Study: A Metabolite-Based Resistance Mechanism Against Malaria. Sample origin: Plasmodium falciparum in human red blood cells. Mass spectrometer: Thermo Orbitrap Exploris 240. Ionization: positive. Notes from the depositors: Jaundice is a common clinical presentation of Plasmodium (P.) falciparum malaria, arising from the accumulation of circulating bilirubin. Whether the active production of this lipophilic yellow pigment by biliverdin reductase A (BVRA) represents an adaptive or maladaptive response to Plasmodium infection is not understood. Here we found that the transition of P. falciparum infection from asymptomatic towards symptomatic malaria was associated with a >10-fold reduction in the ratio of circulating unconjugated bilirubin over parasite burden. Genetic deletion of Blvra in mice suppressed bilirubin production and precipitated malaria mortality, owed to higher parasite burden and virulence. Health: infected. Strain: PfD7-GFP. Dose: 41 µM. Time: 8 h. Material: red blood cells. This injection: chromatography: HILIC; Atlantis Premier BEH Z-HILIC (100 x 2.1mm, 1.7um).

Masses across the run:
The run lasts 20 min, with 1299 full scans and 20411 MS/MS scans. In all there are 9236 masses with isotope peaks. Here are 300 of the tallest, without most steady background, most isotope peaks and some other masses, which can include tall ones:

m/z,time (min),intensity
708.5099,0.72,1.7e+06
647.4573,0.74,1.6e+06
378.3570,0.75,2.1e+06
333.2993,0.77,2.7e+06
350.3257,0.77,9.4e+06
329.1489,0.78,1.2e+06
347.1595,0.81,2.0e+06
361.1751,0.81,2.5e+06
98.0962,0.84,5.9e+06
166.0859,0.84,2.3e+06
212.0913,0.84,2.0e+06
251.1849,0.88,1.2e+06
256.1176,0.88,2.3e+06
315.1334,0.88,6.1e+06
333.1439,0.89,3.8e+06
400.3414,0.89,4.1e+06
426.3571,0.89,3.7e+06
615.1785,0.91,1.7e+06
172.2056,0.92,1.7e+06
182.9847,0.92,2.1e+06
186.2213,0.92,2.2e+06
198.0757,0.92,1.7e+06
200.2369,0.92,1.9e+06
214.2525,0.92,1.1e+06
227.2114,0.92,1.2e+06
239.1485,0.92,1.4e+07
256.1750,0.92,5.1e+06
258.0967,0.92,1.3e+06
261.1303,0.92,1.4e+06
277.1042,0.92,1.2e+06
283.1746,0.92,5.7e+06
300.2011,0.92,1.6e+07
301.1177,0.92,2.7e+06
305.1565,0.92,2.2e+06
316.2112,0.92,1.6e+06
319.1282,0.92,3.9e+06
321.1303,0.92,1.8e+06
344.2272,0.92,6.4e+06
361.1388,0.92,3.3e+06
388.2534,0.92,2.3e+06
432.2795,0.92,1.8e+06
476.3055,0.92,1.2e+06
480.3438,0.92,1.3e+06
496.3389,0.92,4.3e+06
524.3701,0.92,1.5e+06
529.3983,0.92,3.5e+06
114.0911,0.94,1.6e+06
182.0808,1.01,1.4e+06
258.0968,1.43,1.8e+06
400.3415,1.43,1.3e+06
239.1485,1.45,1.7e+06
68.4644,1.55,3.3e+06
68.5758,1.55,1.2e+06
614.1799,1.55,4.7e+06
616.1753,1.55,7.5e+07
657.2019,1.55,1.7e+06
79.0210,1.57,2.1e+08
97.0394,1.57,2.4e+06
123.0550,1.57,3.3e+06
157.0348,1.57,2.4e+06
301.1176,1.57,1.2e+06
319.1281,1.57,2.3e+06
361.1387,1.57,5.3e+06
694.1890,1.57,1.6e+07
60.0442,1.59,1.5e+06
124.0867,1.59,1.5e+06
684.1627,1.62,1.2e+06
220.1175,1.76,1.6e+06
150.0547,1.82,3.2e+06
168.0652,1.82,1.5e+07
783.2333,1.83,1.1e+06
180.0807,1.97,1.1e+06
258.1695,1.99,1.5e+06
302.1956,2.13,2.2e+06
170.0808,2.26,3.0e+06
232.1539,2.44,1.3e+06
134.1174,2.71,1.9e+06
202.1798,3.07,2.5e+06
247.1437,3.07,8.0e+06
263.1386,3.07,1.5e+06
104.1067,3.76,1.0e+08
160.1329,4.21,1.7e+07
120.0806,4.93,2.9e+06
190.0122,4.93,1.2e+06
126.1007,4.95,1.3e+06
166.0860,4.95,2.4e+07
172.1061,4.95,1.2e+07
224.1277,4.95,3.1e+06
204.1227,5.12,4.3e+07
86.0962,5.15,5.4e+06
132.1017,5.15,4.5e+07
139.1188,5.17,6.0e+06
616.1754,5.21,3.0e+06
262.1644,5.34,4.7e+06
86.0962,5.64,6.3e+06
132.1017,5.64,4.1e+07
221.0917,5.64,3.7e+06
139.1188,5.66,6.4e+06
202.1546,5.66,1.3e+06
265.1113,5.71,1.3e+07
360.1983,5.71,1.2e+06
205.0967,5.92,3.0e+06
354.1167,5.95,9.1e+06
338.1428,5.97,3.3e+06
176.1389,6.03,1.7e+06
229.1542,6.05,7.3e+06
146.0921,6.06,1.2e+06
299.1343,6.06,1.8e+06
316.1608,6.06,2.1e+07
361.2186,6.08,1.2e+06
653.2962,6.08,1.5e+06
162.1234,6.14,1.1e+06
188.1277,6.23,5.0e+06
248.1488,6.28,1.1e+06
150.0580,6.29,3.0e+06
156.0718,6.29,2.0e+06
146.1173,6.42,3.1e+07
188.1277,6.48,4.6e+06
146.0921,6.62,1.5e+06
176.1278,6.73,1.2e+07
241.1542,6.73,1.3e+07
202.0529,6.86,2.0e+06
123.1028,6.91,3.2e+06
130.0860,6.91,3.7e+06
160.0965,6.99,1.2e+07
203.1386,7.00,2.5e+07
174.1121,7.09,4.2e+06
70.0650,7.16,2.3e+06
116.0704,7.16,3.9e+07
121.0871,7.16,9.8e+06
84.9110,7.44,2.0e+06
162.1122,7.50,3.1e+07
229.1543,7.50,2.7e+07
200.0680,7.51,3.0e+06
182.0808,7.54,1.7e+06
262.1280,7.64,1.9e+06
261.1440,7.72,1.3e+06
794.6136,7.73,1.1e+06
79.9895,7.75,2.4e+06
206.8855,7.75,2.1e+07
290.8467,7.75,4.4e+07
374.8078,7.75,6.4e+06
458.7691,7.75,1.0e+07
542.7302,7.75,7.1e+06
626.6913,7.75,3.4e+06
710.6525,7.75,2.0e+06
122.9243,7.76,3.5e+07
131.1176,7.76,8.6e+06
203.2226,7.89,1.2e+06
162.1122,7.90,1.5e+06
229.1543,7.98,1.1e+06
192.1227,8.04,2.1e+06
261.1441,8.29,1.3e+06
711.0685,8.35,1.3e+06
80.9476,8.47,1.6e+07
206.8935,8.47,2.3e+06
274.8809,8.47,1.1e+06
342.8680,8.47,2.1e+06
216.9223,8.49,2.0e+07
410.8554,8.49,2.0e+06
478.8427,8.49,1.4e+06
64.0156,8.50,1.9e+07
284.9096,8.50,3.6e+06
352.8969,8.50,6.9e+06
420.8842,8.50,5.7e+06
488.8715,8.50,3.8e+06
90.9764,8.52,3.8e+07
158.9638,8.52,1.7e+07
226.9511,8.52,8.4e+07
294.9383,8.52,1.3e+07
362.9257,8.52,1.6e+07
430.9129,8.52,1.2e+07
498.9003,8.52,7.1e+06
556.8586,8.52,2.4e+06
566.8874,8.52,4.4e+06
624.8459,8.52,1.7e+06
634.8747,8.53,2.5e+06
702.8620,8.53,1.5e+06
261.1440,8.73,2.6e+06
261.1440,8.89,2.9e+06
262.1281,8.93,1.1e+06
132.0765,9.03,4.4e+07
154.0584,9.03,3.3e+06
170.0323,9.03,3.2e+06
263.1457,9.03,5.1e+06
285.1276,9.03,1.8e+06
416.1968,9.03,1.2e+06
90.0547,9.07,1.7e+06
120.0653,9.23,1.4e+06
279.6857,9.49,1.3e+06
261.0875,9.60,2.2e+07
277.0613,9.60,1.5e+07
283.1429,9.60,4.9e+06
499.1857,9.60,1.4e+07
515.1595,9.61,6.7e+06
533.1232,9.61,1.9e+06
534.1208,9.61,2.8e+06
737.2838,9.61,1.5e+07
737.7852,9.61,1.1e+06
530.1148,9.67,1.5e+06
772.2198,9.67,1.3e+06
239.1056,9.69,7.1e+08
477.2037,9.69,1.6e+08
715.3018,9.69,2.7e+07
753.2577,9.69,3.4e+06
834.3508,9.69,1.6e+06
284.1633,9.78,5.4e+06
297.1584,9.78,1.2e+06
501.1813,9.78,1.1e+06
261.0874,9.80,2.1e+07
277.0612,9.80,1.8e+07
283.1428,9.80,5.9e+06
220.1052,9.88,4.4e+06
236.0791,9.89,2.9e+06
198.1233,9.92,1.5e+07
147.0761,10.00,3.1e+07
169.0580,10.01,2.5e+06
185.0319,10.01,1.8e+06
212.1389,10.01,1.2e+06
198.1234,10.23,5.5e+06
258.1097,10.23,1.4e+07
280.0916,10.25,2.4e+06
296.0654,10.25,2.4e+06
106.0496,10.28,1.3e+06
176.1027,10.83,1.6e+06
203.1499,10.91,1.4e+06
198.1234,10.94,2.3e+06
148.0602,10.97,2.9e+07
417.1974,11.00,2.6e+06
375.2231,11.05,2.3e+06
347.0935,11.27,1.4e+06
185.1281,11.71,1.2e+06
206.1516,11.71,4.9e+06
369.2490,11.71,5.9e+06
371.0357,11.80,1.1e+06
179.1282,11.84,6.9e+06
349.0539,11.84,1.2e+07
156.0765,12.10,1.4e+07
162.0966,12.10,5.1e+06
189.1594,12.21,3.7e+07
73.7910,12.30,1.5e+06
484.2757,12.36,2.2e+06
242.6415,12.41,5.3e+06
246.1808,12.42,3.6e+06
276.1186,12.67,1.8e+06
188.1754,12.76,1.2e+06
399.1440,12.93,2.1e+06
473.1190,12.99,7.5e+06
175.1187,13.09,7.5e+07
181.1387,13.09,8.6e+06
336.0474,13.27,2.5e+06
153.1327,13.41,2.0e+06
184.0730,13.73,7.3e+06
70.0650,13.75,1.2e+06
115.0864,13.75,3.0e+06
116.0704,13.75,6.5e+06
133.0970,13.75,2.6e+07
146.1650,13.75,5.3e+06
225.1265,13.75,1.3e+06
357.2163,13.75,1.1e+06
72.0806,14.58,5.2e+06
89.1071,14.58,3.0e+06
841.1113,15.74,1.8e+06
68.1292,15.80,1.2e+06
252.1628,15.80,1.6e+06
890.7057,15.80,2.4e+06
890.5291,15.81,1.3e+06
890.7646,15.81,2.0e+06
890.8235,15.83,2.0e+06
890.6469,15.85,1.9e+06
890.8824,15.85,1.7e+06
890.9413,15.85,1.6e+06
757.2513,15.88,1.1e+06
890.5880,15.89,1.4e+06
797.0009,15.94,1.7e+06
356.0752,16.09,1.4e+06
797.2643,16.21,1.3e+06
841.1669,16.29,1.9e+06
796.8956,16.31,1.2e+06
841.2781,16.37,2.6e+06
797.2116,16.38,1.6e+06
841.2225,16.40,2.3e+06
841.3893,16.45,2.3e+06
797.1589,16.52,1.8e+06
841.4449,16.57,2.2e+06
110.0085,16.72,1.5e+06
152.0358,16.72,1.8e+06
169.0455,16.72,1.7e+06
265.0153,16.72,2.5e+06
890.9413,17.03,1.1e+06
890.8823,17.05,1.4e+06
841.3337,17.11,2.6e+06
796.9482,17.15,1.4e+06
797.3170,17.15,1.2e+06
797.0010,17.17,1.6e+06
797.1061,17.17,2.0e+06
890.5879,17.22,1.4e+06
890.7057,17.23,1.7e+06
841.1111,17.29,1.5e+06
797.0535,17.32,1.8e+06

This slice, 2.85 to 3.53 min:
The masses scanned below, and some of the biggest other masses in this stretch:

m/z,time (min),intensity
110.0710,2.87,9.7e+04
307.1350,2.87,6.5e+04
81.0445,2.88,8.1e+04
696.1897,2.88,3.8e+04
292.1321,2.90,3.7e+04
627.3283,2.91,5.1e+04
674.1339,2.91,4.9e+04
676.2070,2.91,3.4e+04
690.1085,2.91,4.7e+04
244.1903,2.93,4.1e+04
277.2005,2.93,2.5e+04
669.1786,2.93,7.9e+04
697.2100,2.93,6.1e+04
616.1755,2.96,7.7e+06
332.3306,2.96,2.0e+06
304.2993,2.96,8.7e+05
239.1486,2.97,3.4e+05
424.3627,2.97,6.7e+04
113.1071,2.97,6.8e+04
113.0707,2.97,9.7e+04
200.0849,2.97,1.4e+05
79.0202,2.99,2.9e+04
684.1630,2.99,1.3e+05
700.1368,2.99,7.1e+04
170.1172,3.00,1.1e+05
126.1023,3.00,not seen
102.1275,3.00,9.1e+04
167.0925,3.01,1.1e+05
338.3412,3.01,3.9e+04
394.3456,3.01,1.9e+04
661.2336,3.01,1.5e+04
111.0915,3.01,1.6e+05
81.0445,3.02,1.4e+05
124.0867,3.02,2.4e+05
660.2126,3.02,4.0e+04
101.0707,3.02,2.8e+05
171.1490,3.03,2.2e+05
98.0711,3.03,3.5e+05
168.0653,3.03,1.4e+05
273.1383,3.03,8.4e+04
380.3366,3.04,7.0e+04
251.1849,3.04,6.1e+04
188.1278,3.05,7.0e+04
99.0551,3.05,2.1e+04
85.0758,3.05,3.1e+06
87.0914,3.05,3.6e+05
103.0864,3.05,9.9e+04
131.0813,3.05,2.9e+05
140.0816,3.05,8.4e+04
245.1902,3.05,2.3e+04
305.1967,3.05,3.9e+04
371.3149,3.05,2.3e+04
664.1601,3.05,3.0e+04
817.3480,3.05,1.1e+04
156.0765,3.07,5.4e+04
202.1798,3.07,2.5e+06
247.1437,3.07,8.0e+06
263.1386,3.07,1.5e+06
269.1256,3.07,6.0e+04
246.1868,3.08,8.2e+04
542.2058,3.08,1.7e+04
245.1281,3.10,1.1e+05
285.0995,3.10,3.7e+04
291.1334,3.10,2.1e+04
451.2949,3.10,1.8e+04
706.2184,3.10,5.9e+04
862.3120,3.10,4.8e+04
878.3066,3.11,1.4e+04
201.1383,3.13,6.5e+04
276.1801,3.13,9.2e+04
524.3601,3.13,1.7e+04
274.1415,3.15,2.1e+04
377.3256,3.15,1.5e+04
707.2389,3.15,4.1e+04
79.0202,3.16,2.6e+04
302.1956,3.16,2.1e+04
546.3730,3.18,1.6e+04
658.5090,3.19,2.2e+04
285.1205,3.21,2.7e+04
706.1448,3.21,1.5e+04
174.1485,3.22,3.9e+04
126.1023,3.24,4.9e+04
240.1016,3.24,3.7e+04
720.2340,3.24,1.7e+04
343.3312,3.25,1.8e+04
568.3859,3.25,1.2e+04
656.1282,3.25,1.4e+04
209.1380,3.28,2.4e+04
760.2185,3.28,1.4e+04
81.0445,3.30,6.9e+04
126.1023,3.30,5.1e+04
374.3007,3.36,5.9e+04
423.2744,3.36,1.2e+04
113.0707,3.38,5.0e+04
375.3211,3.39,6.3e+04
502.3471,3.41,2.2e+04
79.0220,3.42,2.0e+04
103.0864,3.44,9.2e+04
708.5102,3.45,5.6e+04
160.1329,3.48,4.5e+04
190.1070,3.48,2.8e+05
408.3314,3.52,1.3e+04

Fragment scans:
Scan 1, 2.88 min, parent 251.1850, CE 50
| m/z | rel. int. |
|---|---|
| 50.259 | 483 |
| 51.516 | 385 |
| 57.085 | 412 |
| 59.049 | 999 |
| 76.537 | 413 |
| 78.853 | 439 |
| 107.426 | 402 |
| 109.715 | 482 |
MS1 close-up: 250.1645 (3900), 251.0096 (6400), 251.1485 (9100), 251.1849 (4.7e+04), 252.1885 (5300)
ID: Ion formula C12H27O5+; adduct and structure open. A better scan would help confirm this. Some main peaks are unassigned, so the spectrum may be mixed.

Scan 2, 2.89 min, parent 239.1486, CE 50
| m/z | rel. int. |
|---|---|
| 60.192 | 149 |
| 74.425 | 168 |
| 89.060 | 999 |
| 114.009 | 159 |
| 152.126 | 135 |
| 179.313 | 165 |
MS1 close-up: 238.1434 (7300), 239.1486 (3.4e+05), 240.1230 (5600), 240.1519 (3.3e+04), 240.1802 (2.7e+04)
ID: Tentatively pentaethylene glycol, OCCOCCOCCOCCOCCO (C10H22O6, [M+H]+).
Chance of each structure for C10H22O6 [M+H]+: pentaethylene glycol, OCCOCCOCCOCCOCCO (0.51); none of these (0.49)
Annotated peaks: 89.060: C4H9O2+

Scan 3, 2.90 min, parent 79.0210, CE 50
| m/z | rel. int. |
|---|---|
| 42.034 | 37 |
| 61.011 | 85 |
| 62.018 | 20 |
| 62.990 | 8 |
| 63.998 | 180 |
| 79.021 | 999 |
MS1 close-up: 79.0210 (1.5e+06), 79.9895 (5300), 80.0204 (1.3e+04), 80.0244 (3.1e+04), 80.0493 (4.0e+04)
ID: Likely Dimethyl sulfoxide, C[S+](C)[O-] (C2H6OS, [M+H]+).
Chance of each structure for C2H6OS [M+H]+: Dimethyl sulfoxide, C[S+](C)[O-] (0.89); none of these (0.11)
Annotated peaks: 79.021: C2H7OS+ precursor; 62.990: CH3OS+ (loss of CH4); 61.011: C2H5S+ (loss of H2O)

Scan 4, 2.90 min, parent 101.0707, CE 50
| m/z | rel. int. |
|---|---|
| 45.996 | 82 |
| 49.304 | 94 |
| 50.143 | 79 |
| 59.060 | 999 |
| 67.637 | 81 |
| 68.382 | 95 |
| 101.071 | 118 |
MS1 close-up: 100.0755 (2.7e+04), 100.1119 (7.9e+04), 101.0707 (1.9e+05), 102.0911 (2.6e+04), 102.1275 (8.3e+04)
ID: Ion formula C4H9N2O+; adduct and structure open. A better scan would help confirm this.
Annotated peaks: 101.071: C4H9N2O+ precursor; 59.060: C2H7N2+ (loss of C2H2O)

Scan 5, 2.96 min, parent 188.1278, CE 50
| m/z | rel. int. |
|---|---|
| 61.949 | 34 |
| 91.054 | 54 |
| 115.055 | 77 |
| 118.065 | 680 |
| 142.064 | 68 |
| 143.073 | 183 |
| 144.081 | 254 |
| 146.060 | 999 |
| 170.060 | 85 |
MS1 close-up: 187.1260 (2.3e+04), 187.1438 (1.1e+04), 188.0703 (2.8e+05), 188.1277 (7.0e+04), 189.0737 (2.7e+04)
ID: Ion formula C9H18NO3+; adduct and structure open. A better scan would help confirm this. Some main peaks are unassigned, so the spectrum may be mixed. The spectrum may be mixed.

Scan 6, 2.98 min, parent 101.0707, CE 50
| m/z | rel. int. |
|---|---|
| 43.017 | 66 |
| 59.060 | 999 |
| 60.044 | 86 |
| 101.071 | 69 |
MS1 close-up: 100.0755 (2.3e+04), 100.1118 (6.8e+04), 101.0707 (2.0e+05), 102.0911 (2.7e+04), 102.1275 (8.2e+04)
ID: Ion C4H9N2O+, likely [M+H]+ of C4H8N2O; structure open.
Annotated peaks: 101.071: C4H9N2O+ precursor; 60.044: C2H6NO+ (loss of C2H3N); 59.060: C2H7N2+ (loss of C2H2O); 43.017: C2H3O+ (loss of C2H6N2)

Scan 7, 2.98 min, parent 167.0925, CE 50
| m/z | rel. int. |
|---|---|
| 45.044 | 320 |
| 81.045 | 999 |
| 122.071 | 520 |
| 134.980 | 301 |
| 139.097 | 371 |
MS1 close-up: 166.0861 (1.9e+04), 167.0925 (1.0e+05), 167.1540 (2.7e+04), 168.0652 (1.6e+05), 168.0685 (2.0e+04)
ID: Tentatively 4-amino-5-formamidomethyl-2-methylpyrimidine, Cc1ncc(CNC=O)c(N)n1 (C7H10N4O, [M+H]+).
Chance of each structure for C7H10N4O [M+H]+: 4-amino-5-formamidomethyl-2-methylpyrimidine, Cc1ncc(CNC=O)c(N)n1 (0.56); none of these (0.44)
Annotated peaks: 139.097: C6H11N4+ (loss of CO); 122.071: C6H8N3+ (loss of CH3NO); 81.045: C4H5N2+ (loss of C3H6N2O)

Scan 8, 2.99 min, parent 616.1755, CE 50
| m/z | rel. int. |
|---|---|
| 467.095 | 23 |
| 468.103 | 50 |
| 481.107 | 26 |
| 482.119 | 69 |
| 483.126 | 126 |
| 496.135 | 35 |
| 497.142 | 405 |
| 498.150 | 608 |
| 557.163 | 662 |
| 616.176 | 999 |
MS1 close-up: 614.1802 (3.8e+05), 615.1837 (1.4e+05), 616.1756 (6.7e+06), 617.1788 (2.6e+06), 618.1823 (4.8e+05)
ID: Ranked ion formulas (unconfirmed): C24H36NNaO14P+ 0.33. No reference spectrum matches.

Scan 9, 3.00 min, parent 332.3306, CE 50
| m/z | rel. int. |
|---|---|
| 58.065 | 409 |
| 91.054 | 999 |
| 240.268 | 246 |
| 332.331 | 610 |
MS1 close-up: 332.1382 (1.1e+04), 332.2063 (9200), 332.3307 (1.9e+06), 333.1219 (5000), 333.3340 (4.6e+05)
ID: Benzyl-dimethyl-tetradecylammonium, CCCCCCCCCCCCCC[N+](C)(C)Cc1ccccc1 or a close isomer (C23H42N, [M]+). Likely class: Benzene and substituted derivatives.
Annotated peaks: 332.331: C23H42N+ precursor; 240.268: C16H34N+ (loss of C7H8); 91.054: C7H7+; 58.065: C3H8N+

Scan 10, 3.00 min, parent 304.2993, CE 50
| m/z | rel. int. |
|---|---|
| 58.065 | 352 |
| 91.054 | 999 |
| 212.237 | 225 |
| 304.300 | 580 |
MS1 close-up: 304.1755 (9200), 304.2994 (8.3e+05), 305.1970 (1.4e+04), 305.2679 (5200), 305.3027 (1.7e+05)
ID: Ion formula C21H38N+; adduct and structure open. Likely class: Benzene and substituted derivatives.
Annotated peaks: 304.300: C21H38N+ precursor; 212.237: C14H30N+ (loss of C7H8); 91.054: C7H7+; 58.065: C3H8N+

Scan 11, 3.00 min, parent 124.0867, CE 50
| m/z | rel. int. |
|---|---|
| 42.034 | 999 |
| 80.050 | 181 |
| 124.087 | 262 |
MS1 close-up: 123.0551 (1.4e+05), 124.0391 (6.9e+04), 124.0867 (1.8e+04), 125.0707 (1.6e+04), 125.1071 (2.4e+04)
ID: Ion formula C6H10N3+; adduct and structure open.
Annotated peaks: 124.087: C6H10N3+ precursor; 80.050: C5H6N+ (loss of CH4N2); 42.034: C2H4N+ (loss of C4H6N2)

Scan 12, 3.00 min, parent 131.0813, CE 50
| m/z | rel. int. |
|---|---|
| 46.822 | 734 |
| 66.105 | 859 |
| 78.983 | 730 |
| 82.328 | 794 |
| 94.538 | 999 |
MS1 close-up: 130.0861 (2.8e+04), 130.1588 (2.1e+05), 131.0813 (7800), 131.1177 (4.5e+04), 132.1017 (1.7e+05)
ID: Ion formula C5H11N2O2+; adduct and structure open. A better scan would help confirm this. The spectrum may be mixed.

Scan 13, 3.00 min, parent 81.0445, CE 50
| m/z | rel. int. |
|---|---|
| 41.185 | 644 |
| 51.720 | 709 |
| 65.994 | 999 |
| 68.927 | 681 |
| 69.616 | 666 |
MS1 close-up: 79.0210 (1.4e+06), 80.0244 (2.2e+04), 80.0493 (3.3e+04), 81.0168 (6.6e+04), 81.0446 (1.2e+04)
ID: Ion formula C4H5N2+; adduct and structure open. A better scan would help confirm this. Some main peaks are unassigned, so the spectrum may be mixed. The spectrum may be mixed.

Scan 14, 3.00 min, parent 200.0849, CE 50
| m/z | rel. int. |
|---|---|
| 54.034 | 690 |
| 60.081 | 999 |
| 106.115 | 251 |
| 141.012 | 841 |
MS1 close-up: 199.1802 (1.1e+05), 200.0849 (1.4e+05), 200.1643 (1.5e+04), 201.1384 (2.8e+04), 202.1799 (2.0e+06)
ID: Ion formula probably C8H14N3OS+.
Annotated peaks: 141.012: C5H5N2OS+ (loss of C3H9N); 60.081: C3H10N+; 54.034: C3H4N+

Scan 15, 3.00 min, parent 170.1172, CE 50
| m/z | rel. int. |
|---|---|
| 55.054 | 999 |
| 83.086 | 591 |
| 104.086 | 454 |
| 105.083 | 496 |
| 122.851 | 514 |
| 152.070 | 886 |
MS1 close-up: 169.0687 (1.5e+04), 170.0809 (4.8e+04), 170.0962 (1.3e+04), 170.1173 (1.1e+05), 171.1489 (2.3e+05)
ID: Ion formula probably C9H16NO2+. Some main peaks are unassigned, so the spectrum may be mixed.

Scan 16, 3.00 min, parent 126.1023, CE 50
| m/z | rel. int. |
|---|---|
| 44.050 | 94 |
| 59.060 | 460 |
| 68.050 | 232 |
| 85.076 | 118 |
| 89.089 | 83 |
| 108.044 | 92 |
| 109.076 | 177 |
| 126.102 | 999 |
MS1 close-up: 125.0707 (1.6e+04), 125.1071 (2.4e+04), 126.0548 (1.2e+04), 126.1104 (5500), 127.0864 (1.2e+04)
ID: Ion C6H12N3+, likely [M+H]+ of C6H11N3; structure open.
Annotated peaks: 126.102: C6H12N3+ precursor; 109.076: C6H9N2+ (loss of NH3); 85.076: C4H9N2+ (loss of C2H3N); 68.050: C4H6N+ (loss of C2H6N2); 59.060: C2H7N2+ (loss of C4H5N); 44.050: C2H6N+ (loss of C4H6N2)

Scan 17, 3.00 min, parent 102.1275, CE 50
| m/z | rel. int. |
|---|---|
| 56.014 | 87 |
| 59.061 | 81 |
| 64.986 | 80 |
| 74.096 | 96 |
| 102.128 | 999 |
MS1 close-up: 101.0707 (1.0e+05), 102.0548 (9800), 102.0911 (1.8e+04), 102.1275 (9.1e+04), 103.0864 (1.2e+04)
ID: Tentatively Triethylamine, CCN(CC)CC (C6H15N, [M+H]+).

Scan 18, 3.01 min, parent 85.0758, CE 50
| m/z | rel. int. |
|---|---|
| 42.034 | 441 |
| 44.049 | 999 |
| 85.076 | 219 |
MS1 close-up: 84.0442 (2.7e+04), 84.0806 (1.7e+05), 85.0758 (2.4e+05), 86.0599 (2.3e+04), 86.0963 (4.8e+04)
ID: Ion formula C4H9N2+; adduct and structure open.
Annotated peaks: 85.076: C4H9N2+ precursor; 44.049: C2H6N+ (loss of C2H3N); 42.034: C2H4N+ (loss of C2H5N)

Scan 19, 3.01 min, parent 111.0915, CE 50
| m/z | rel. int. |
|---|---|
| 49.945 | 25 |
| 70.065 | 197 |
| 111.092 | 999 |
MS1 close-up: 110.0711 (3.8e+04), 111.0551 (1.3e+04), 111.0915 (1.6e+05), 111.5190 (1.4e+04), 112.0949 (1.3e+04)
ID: Ion formula C6H11N2+; adduct and structure open. A better scan would help confirm this.
Annotated peaks: 111.092: C6H11N2+ precursor; 70.065: C4H8N+ (loss of C2H3N)

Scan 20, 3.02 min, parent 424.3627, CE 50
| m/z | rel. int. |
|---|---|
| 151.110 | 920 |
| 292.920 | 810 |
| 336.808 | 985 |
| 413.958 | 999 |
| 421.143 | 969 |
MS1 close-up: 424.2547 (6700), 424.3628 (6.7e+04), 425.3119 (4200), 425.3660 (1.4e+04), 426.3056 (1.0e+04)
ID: Ion formula probably C22H50NO6+. A better scan would help confirm this. Some main peaks are unassigned, so the spectrum may be mixed.

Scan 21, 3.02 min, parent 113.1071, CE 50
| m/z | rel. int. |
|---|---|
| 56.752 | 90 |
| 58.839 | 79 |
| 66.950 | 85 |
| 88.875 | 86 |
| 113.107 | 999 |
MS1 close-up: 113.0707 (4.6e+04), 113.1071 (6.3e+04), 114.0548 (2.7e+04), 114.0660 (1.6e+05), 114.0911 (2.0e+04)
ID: Ion formula C6H13N2+; adduct and structure open. A better scan would help confirm this.

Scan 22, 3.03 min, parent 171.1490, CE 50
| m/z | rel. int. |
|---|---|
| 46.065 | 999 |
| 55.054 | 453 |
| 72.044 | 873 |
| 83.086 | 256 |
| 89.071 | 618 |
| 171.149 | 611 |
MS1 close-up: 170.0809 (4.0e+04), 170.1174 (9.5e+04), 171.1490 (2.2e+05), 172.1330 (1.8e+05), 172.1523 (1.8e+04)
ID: Best structure, with high confidence: 3-Cyclohexyl-1,1-dimethylurea, CN(C)C(=O)NC1CCCCC1 (C9H18N2O, [M+H]+). Likely class: Organic carbonic acids and derivatives.
Chance of each structure for C9H18N2O [M+H]+: 3-Cyclohexyl-1,1-dimethylurea, CN(C)C(=O)NC1CCCCC1 (0.92); none of these (0.08)
Annotated peaks: 171.149: C9H19N2O+ precursor; 89.071: C3H9N2O+ (loss of C6H10); 83.086: C6H11+ (piece *C1CCCCC1); 72.044: C3H6NO+ (loss of C6H13N); 55.054: C4H7+; 46.065: C2H8N+

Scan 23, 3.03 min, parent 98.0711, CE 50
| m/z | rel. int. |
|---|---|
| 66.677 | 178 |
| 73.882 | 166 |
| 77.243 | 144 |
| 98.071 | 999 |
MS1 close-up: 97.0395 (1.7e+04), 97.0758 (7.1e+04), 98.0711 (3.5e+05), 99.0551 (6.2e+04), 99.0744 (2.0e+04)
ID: Ion formula C4H8N3+; adduct and structure open. A better scan would help confirm this.

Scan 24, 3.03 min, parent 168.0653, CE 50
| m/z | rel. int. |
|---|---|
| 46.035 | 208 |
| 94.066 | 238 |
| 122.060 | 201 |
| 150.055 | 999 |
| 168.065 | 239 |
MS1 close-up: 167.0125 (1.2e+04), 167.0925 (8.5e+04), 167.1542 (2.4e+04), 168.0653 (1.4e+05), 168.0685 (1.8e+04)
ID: Ion C8H10NO3+, likely [M+H]+ of C8H9NO3; structure open.
Chance of each structure for C8H9NO3 [M+H]+: 2-Amino-3-methoxybenzoic acid, COc1cccc(C(=O)O)c1N (0.34); Pyridoxal, Cc1ncc(CO)c(C=O)c1O (0.05); none of these (0.61)
Annotated peaks: 168.065: C8H10NO3+ precursor; 150.055: C8H8NO2+ (loss of H2O); 122.060: C7H8NO+ (loss of CH2O2); 94.066: C6H8N+ (loss of C2H2O3)

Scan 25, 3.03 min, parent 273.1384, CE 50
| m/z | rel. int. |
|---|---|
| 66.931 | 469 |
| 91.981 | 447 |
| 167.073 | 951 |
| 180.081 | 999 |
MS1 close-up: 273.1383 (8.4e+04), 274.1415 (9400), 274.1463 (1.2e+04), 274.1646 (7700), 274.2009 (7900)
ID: Ion formula C19H17N2+; adduct and structure open. A better scan would help confirm this.
Chance of each structure for C19H16N2 [M+H]+: 9-(2-pyridin-2-ylethyl)carbazole, c1ccc(CCn2c3ccccc3c3ccccc32)nc1 (0.07); 9-(2-pyridin-4-ylethyl)carbazole, c1ccc2c(c1)c1ccccc1n2CCc1ccncc1 (0.05); none of these (0.88)
Annotated peaks: 180.081: C13H10N+ (loss of C6H7N); 167.073: C12H9N+•

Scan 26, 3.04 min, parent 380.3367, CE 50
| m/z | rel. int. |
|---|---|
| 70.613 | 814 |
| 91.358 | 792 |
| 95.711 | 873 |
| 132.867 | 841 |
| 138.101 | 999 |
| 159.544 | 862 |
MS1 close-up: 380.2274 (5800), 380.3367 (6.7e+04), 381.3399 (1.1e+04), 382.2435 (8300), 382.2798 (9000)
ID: Ion formula probably C20H46NO5+. A better scan would help confirm this. Some main peaks are unassigned, so the spectrum may be mixed.

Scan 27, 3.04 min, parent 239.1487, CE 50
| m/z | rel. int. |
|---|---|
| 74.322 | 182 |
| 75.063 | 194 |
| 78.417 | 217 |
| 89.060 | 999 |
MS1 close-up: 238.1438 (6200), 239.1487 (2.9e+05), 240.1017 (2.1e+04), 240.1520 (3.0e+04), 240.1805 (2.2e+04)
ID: Tentatively pentaethylene glycol, OCCOCCOCCOCCOCCO (C10H22O6, [M+H]+). A better scan would help confirm this.
Chance of each structure for C10H22O6 [M+H]+: pentaethylene glycol, OCCOCCOCCOCCOCCO (0.55); none of these (0.45)
Annotated peaks: 89.060: C4H9O2+

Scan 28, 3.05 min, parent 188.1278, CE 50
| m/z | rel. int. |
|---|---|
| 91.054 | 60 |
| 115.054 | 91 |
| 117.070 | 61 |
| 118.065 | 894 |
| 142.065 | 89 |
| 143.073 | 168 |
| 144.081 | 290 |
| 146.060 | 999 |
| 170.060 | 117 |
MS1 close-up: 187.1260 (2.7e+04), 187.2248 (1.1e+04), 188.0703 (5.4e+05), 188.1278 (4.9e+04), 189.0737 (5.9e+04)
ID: Ion formula C9H18NO3+; adduct and structure open. A better scan would help confirm this. Some main peaks are unassigned, so the spectrum may be mixed. The spectrum may be mixed.

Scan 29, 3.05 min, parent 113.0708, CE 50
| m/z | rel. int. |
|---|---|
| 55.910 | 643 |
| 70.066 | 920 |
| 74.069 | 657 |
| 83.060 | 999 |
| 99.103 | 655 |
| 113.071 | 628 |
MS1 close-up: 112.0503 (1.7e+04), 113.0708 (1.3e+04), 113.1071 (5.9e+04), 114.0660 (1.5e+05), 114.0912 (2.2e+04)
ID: Ion C5H9N2O+, likely [M+H]+ of C5H8N2O; structure open. The spectrum may be mixed.

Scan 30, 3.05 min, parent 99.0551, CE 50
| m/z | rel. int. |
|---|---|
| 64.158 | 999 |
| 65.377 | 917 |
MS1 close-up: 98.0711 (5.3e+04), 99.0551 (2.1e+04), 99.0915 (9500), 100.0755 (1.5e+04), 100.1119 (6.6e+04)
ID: Ion formula probably C4H7N2O+. This ion alone may not settle the call. Some main peaks are unassigned, so the spectrum may be mixed.

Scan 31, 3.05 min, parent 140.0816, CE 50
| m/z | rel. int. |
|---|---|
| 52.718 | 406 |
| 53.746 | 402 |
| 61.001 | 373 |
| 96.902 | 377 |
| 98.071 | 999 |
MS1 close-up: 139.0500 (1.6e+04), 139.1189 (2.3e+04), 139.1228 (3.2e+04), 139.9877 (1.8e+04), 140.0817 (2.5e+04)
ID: Ion C6H10N3O+, likely [M+H]+ of C6H9N3O; structure open. Some main peaks are unassigned, so the spectrum may be mixed.

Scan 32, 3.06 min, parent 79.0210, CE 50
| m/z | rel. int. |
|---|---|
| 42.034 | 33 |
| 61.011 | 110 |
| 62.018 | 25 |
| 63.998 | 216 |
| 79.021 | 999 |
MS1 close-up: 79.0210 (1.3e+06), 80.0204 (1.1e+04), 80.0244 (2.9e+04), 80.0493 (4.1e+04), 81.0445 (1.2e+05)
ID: Likely Dimethyl sulfoxide, C[S+](C)[O-] (C2H6OS, [M+H]+).
Chance of each structure for C2H6OS [M+H]+: Dimethyl sulfoxide, C[S+](C)[O-] (0.90); none of these (0.10)
Annotated peaks: 79.021: C2H7OS+ precursor; 61.011: C2H5S+ (loss of H2O)

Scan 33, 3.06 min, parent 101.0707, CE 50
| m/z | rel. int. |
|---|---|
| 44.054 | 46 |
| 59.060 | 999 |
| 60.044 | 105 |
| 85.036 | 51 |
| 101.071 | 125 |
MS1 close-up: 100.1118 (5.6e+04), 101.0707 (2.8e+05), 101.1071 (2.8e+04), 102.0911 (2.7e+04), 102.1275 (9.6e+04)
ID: Ion formula C4H9N2O+; adduct and structure open.
Annotated peaks: 101.071: C4H9N2O+ precursor; 60.044: C2H6NO+ (loss of C2H3N); 59.060: C2H7N2+ (loss of C2H2O)

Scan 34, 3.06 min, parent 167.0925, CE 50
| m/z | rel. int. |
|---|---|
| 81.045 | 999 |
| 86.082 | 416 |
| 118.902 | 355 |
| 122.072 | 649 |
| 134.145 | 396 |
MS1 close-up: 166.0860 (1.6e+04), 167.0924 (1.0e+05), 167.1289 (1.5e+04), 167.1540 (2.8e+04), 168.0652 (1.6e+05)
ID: Ion C7H11N4O+, likely [M+H]+ of C7H10N4O; structure open.
Chance of each structure for C7H10N4O [M+H]+: 4-amino-5-formamidomethyl-2-methylpyrimidine, Cc1ncc(CNC=O)c(N)n1 (0.47); 3-methyl-7,8-dihydro-4H-imidazo[4,5-d][1,3]diazepin-8-ol, Cn1cnc2c1NC=NCC2O (0.08); none of these (0.45)
Annotated peaks: 122.072: C6H8N3+ (loss of CH3NO); 81.045: C4H5N2+ (loss of C3H6N2O)

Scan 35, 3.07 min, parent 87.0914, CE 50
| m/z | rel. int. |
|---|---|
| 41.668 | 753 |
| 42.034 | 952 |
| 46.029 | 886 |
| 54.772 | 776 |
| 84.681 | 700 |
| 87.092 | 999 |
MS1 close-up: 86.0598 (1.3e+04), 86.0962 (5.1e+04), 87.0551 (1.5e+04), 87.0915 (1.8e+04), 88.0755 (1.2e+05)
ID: Ion formula probably C4H11N2+. Some main peaks are unassigned, so the spectrum may be mixed. The spectrum may be mixed.

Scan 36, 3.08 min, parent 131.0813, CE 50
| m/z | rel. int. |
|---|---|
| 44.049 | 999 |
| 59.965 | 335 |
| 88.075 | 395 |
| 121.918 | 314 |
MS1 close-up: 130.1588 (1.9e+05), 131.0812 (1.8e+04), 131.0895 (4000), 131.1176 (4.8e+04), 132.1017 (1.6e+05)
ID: Ion C5H11N2O2+, likely [M+H]+ of C5H10N2O2; structure open.
Annotated peaks: 88.075: C4H10NO+ (loss of HNCO); 44.049: C2H6N+ (loss of C3H5NO2)

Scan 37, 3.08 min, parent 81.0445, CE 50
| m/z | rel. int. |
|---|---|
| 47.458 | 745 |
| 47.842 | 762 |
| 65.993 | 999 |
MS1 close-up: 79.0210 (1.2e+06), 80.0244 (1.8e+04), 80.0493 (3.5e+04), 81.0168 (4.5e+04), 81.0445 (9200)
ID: Ion formula C4H5N2+; adduct and structure open. A better scan would help confirm this. The spectrum may be mixed.

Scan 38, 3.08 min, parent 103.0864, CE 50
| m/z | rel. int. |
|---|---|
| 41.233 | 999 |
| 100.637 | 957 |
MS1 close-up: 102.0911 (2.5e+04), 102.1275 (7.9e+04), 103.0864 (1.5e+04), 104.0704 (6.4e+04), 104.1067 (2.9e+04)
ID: Ion formula C4H11N2O+; adduct and structure open. A better scan would help confirm this. Some main peaks are unassigned, so the spectrum may be mixed.

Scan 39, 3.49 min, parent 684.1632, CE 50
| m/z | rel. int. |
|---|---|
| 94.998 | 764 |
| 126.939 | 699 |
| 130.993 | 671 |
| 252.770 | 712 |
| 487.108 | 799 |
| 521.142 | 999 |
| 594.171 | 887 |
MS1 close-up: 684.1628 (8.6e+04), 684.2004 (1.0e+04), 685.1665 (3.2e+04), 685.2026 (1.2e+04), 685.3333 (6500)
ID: Reads as siloxane background ion. A better scan would help confirm this.

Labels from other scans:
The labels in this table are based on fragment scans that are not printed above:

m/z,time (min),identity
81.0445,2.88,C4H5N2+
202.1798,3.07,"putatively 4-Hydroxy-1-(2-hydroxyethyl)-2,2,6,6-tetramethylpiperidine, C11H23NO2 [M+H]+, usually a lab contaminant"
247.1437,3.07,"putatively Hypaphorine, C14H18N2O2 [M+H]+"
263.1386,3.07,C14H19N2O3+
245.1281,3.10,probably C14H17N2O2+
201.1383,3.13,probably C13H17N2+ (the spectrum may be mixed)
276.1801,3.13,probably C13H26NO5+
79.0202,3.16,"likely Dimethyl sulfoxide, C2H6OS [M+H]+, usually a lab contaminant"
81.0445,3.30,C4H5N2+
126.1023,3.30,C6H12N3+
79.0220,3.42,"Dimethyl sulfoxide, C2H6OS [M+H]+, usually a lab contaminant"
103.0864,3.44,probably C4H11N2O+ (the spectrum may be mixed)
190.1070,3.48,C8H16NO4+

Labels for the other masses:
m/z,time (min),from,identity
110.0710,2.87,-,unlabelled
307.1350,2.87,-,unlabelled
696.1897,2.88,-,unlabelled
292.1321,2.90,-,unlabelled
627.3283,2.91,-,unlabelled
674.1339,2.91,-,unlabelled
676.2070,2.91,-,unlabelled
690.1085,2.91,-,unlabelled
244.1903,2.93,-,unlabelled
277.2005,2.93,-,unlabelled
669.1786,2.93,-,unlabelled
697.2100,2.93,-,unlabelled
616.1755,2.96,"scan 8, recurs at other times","unlabelled (perhaps background, or a peak's tail)"
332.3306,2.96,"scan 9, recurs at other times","Benzyl-dimethyl-tetradecylammonium or an isomer, C23H42N [M]+, usually a lab contaminant (perhaps background, or a peak's tail)"
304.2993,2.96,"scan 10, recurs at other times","C21H38N+ (perhaps background, or a peak's tail)"
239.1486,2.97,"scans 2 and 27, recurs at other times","tentatively pentaethylene glycol, C10H22O6 [M+H]+, usually a lab contaminant (perhaps background, or a peak's tail)"
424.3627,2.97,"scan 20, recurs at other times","tentatively C22H50NO6+ (the spectrum may be mixed) (perhaps background, or a peak's tail)"
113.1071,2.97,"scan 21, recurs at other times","probably C6H13N2+ (perhaps background, or a peak's tail)"
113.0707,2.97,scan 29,probably C5H8N2O [M+H]+ (the spectrum may be mixed)
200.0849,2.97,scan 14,tentatively C8H14N3OS+
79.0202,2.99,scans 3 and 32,"likely Dimethyl sulfoxide, C2H6OS [M+H]+, usually a lab contaminant"
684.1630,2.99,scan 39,probably a siloxane background ion
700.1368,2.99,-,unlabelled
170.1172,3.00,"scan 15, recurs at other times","tentatively C9H16NO2+ (the spectrum may be mixed) (perhaps background, or a peak's tail)"
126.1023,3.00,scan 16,"probably C6H11N3 [M+H]+ (not in the survey scan, so doubtful)"
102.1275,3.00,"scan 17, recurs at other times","tentatively Triethylamine, C6H15N [M+H]+, usually a lab contaminant (perhaps background, or a peak's tail)"
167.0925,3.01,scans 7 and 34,"tentatively 4-amino-5-formamidomethyl-2-methylpyrimidine, C7H10N4O [M+H]+"
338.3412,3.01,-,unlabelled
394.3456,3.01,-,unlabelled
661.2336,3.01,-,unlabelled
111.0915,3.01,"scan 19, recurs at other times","probably C6H11N2+ (perhaps background, or a peak's tail)"
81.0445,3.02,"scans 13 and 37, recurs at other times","probably C4H5N2+ (the spectrum may be mixed) (perhaps background, or a peak's tail)"
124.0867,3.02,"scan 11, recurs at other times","C6H10N3+ (perhaps background, or a peak's tail)"
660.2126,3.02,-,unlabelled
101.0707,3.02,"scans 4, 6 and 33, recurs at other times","probably C4H8N2O [M+H]+ (perhaps background, or a peak's tail)"
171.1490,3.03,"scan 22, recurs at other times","3-Cyclohexyl-1,1-dimethylurea, C9H18N2O [M+H]+ (perhaps background, or a peak's tail)"
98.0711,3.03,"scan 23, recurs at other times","probably C4H8N3+ (perhaps background, or a peak's tail)"
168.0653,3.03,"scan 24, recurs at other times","probably C8H9NO3 [M+H]+ (perhaps background, or a peak's tail)"
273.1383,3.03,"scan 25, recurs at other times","probably C19H17N2+ (perhaps background, or a peak's tail)"
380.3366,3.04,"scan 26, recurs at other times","tentatively C20H46NO5+ (the spectrum may be mixed) (perhaps background, or a peak's tail)"
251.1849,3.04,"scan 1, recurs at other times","probably C12H27O5+ (the spectrum may be mixed) (perhaps background, or a peak's tail)"
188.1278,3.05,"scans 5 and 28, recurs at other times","probably C9H18NO3+ (the spectrum may be mixed) (perhaps background, or a peak's tail)"
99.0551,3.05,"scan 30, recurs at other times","tentatively C4H7N2O+ (the spectrum may be mixed) (perhaps background, or a peak's tail)"
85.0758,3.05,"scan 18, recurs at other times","C4H9N2+ (perhaps background, or a peak's tail)"
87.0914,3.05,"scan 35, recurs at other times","tentatively C4H11N2+ (the spectrum may be mixed) (perhaps background, or a peak's tail)"
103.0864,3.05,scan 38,probably C4H11N2O+ (the spectrum may be mixed)
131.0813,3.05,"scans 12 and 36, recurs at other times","probably C5H10N2O2 [M+H]+ (perhaps background, or a peak's tail)"
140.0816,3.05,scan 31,probably C6H9N3O [M+H]+ (the spectrum may be mixed)
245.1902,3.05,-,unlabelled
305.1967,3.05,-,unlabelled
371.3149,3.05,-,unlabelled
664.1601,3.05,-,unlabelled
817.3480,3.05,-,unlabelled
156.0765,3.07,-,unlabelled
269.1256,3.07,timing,probably [M+Na]+ of the molecule that gives 247.1437 (putatively Hypaphorine)
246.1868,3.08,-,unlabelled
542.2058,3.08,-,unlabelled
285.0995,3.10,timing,probably [M+K]+ of the molecule that gives 247.1437 (putatively Hypaphorine)
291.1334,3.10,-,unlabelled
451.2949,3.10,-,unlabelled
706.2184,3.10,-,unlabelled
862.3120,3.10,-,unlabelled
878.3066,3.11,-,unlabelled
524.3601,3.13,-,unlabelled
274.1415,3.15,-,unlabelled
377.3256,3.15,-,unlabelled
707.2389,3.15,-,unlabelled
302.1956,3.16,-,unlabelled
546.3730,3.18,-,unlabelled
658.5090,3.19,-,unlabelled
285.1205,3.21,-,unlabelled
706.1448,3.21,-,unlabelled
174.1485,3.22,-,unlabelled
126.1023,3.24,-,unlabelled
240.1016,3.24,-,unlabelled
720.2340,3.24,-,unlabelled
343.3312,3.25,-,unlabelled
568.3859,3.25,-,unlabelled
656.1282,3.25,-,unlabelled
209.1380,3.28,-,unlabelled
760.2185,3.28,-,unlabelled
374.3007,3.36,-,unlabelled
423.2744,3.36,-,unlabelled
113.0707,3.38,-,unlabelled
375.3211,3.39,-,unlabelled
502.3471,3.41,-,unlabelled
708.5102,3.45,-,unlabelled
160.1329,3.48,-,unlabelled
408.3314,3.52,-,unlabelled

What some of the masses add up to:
- At 3.07 min, 3 masses probably come from one molecule, putatively Hypaphorine (C14H18N2O2): 247.1437 [M+H]+, 269.1256 [M+Na]+ and 285.0995 [M+K]+.